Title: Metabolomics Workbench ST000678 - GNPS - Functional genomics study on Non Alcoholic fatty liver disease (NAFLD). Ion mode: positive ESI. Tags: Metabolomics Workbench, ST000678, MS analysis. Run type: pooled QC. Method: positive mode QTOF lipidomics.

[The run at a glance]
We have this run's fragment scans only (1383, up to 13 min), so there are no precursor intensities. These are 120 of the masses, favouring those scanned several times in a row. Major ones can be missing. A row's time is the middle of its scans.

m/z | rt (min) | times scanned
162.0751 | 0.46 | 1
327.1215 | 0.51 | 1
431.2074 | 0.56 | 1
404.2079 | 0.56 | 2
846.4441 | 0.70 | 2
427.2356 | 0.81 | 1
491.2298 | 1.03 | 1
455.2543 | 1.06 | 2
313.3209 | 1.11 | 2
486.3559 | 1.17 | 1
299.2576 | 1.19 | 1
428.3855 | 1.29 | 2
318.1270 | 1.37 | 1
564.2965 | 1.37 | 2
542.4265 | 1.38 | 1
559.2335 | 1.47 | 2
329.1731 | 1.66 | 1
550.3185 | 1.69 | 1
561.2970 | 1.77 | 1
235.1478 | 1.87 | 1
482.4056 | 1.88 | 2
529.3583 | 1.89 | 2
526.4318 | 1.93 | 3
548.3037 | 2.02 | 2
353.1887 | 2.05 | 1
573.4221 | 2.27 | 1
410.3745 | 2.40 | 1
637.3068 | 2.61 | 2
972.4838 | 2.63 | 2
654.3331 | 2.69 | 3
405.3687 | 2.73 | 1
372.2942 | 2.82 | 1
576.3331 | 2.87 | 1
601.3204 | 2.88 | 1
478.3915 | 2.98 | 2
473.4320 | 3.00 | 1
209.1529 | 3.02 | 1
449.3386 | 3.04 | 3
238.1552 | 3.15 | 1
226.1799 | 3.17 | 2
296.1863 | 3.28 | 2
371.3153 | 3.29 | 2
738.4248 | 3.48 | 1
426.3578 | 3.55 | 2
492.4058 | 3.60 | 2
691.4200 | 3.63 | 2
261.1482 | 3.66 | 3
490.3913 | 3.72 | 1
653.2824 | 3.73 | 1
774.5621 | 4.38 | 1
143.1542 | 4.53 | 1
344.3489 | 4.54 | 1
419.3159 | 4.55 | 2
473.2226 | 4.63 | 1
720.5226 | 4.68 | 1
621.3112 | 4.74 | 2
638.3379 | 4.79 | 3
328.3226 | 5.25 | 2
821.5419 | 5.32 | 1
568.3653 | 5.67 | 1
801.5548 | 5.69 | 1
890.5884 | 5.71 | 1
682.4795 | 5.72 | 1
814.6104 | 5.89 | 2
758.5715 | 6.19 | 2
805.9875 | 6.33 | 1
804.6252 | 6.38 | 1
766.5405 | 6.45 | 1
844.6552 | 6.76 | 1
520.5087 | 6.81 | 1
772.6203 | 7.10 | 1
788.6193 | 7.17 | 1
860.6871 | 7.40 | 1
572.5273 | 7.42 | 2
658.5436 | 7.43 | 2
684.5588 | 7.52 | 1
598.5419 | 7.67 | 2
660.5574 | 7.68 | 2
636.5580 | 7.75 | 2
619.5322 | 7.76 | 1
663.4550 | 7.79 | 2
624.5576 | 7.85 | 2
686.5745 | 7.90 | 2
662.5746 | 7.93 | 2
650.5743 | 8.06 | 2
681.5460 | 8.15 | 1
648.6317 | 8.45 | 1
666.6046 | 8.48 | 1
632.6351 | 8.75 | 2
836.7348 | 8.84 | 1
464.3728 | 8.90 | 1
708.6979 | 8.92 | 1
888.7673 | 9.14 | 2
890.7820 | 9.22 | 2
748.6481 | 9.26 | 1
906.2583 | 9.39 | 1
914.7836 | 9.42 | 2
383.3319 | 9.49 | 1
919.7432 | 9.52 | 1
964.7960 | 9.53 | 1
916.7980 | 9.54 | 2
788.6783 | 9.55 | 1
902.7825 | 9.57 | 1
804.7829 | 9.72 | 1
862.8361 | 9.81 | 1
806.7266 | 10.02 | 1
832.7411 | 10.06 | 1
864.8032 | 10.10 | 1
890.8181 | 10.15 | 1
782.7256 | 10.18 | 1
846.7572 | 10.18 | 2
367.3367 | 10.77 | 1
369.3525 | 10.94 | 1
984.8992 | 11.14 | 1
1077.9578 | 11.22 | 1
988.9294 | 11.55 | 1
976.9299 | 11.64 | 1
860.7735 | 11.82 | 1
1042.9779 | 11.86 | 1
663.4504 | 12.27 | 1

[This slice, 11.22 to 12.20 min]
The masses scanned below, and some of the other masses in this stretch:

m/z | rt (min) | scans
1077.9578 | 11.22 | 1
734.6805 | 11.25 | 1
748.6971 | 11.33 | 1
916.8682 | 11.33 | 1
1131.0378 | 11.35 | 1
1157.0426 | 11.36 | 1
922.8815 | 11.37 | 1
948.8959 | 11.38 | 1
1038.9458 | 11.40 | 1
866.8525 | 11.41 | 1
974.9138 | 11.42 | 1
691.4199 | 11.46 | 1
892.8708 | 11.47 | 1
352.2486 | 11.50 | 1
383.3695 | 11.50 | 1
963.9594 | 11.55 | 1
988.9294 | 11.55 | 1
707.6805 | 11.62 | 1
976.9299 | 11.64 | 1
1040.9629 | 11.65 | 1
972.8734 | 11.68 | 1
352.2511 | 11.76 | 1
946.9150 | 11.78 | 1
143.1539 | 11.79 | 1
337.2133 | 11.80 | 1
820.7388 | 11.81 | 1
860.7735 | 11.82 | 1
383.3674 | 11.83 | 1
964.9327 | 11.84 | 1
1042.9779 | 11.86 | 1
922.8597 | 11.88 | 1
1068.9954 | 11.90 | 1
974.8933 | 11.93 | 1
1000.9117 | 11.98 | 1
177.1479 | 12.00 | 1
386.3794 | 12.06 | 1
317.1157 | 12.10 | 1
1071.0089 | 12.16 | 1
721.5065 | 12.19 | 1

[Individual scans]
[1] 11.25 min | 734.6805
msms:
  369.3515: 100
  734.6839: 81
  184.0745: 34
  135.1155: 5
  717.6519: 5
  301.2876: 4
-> Formula only (level 4): ion C50H88NO2+; adduct uncertain.
Peak formulas, by exact mass: m/z 135.1155 C10H15+; m/z 301.2876 C22H37+; m/z 369.3515 C27H45+; m/z 717.6519 C50H85O2+; m/z 734.6839 C50H88NO2+ precursor

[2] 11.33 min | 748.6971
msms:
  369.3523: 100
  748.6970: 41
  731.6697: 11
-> [M+NH4]+ of CE 24:3, C51H86O2 (rule-based lipid annotation).
Peak formulas, by exact mass: m/z 369.3523 C27H45+; m/z 731.6697 C51H87O2+; m/z 748.6970 C51H90NO2+ precursor

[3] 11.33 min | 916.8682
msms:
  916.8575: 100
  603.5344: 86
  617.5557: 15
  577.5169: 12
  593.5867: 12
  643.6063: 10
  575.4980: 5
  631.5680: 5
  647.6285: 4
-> Tentative composition C59H114NO5+.
Peak formulas, by exact mass: m/z 577.5169 C37H69O4+; m/z 593.5867 C39H77O3+; m/z 603.5344 C39H71O4+; m/z 631.5680 C41H75O4+; m/z 647.6285 C43H83O3+; m/z 916.8575 C59H114NO5+ precursor

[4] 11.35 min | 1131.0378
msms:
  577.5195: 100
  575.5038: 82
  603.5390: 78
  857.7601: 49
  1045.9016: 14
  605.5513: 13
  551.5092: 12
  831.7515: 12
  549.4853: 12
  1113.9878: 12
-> Ion C71H136NO8+, likely [M+NH4]+ of C71H132O8; structure open.

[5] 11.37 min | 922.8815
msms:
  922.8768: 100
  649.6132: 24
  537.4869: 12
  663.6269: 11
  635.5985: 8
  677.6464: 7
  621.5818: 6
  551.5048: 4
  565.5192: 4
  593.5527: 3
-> Level 3: TG 55:0 | C58H112O6 | [M+NH4]+. Only the total of carbons and double bonds is known.
Peak formulas, by exact mass: m/z 537.4869 C34H65O4+; m/z 551.5048 C35H67O4+; m/z 565.5192 C36H69O4+; m/z 593.5527 C38H73O4+; m/z 621.5818 C40H77O4+; m/z 635.5985 C41H79O4+; m/z 649.6132 C42H81O4+; m/z 663.6269 C43H83O4+; m/z 677.6464 C44H85O4+; m/z 922.8768 C58H116NO6+ precursor

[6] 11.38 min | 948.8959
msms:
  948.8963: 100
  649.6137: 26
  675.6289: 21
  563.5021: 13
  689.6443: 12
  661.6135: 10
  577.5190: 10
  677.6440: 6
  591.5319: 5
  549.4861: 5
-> [M+NH4]+ of TG 57:1, C60H114O6 (rule-based lipid annotation).
Peak formulas, by exact mass: m/z 549.4861 C35H65O4+; m/z 563.5021 C36H67O4+; m/z 577.5190 C37H69O4+; m/z 591.5319 C38H71O4+; m/z 649.6137 C42H81O4+; m/z 661.6135 C43H81O4+; m/z 675.6289 C44H83O4+; m/z 677.6440 C44H85O4+; m/z 689.6443 C45H85O4+; m/z 948.8963 C60H118NO6+ precursor

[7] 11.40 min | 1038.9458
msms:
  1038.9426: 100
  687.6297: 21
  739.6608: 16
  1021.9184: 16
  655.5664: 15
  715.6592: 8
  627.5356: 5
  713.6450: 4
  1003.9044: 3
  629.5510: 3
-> Ion C67H124NO6+, likely [M+NH4]+ of C67H120O6; structure open. Likely class: Glycerolipids.
Peak formulas, by exact mass: m/z 627.5356 C41H71O4+; m/z 629.5510 C41H73O4+; m/z 655.5664 C43H75O4+; m/z 687.6297 C45H83O4+; m/z 713.6450 C47H85O4+; m/z 715.6592 C47H87O4+; m/z 739.6608 C49H87O4+; m/z 1003.9044 C67H119O5+; m/z 1021.9184 C67H121O6+; m/z 1038.9426 C67H124NO6+ precursor

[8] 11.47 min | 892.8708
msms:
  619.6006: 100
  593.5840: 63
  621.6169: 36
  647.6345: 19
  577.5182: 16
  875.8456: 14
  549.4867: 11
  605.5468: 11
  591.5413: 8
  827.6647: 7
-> Tentative composition C57H114NO5+.
Peak formulas, by exact mass: m/z 593.5840 C39H77O3+; m/z 619.6006 C41H79O3+; m/z 621.6169 C41H81O3+; m/z 647.6345 C43H83O3+; m/z 875.8456 C57H111O5+

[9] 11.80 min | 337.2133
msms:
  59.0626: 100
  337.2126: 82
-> Tentative composition C18H29N2O4+. Much of the strong signal is not assigned to this ion.

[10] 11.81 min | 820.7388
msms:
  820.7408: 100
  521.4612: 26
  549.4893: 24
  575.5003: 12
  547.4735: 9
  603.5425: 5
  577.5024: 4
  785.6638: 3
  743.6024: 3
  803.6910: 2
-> Level 4: C51H98NO6+.
Peak formulas, by exact mass: m/z 547.4735 C35H63O4+; m/z 549.4893 C35H65O4+; m/z 575.5003 C37H67O4+; m/z 577.5024 C36H67NO4+•; m/z 820.7408 C51H98NO6+ precursor

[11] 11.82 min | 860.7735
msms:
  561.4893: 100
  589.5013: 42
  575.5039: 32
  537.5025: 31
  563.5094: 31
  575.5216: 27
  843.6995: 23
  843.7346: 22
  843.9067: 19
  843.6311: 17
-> The ion is C54H102NO6+. Likely class: Glycerolipids.
Peak formulas, by exact mass: m/z 561.4893 C36H65O4+; m/z 575.5039 C37H67O4+; m/z 575.5216 C34H71O6+; m/z 589.5013 C37H67NO4+•

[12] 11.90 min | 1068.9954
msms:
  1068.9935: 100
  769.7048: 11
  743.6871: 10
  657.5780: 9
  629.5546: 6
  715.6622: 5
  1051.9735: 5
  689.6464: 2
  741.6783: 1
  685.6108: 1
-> Tentative composition C69H130NO6+.
Peak formulas, by exact mass: m/z 657.5780 C43H77O4+; m/z 685.6108 C45H81O4+; m/z 689.6464 C45H85O4+; m/z 715.6622 C47H87O4+; m/z 741.6783 C49H89O4+; m/z 743.6871 C49H91O4+; m/z 769.7048 C51H93O4+; m/z 1068.9935 C69H130NO6+ precursor

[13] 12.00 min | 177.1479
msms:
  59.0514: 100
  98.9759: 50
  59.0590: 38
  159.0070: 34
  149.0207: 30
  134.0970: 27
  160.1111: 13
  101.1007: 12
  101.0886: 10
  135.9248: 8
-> No confident formula. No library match.

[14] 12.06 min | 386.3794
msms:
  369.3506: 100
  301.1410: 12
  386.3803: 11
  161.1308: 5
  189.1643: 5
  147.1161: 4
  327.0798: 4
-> Neutral losses: NH3 to 369.3506. Candidate ion formulas, none certain: C27H48N+, score 0.91. The first would be C27H47N as [M+H]+. Assuming C27H48N+: fragment formulas: 369.3506 C27H45+, 189.1643 C14H21+, 147.1161 C11H15+. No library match.

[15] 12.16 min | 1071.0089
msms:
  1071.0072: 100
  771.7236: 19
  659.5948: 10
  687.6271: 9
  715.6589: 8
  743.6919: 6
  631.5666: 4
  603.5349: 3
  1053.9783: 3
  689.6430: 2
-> Tentative composition C69H132NO6+.
Peak formulas, by exact mass: m/z 603.5349 C39H71O4+; m/z 631.5666 C41H75O4+; m/z 659.5948 C43H79O4+; m/z 687.6271 C45H83O4+; m/z 689.6430 C45H85O4+; m/z 715.6589 C47H87O4+; m/z 743.6919 C49H91O4+; m/z 771.7236 C51H95O4+; m/z 1053.9783 C69H129O6+; m/z 1071.0072 C69H132NO6+ precursor

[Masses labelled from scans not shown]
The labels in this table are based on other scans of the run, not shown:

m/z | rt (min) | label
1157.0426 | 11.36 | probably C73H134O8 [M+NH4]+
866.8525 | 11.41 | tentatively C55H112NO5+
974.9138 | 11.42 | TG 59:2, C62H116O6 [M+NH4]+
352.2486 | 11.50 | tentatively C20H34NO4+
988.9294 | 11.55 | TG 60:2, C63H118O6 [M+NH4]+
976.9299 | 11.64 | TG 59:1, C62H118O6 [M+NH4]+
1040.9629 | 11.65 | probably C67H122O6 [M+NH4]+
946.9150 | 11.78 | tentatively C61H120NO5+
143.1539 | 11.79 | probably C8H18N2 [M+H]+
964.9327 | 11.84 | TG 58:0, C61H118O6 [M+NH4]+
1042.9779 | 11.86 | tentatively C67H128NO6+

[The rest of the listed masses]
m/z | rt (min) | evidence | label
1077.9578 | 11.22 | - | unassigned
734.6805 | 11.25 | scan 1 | C50H88NO2+
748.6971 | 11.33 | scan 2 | CE 24:3, C51H86O2 [M+NH4]+
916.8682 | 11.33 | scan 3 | tentatively C59H114NO5+
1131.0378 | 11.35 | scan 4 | probably C71H132O8 [M+NH4]+
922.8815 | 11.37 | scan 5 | TG 55:0, C58H112O6 [M+NH4]+
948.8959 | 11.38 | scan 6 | TG 57:1, C60H114O6 [M+NH4]+
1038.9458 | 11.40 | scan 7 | probably C67H120O6 [M+NH4]+
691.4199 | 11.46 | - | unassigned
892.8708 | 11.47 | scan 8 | tentatively C57H114NO5+
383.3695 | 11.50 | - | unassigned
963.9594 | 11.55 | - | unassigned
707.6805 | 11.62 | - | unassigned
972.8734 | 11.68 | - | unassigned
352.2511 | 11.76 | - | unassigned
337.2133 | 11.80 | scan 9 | tentatively C18H29N2O4+ (the spectrum may be mixed)
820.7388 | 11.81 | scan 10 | C51H98NO6+
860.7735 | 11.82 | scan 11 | C54H102NO6+
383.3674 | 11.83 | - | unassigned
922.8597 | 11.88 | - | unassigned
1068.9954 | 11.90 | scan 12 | tentatively C69H130NO6+
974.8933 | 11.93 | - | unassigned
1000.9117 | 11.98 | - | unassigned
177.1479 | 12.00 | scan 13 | unassigned
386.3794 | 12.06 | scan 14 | unassigned
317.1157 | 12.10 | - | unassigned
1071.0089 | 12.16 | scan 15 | tentatively C69H132NO6+
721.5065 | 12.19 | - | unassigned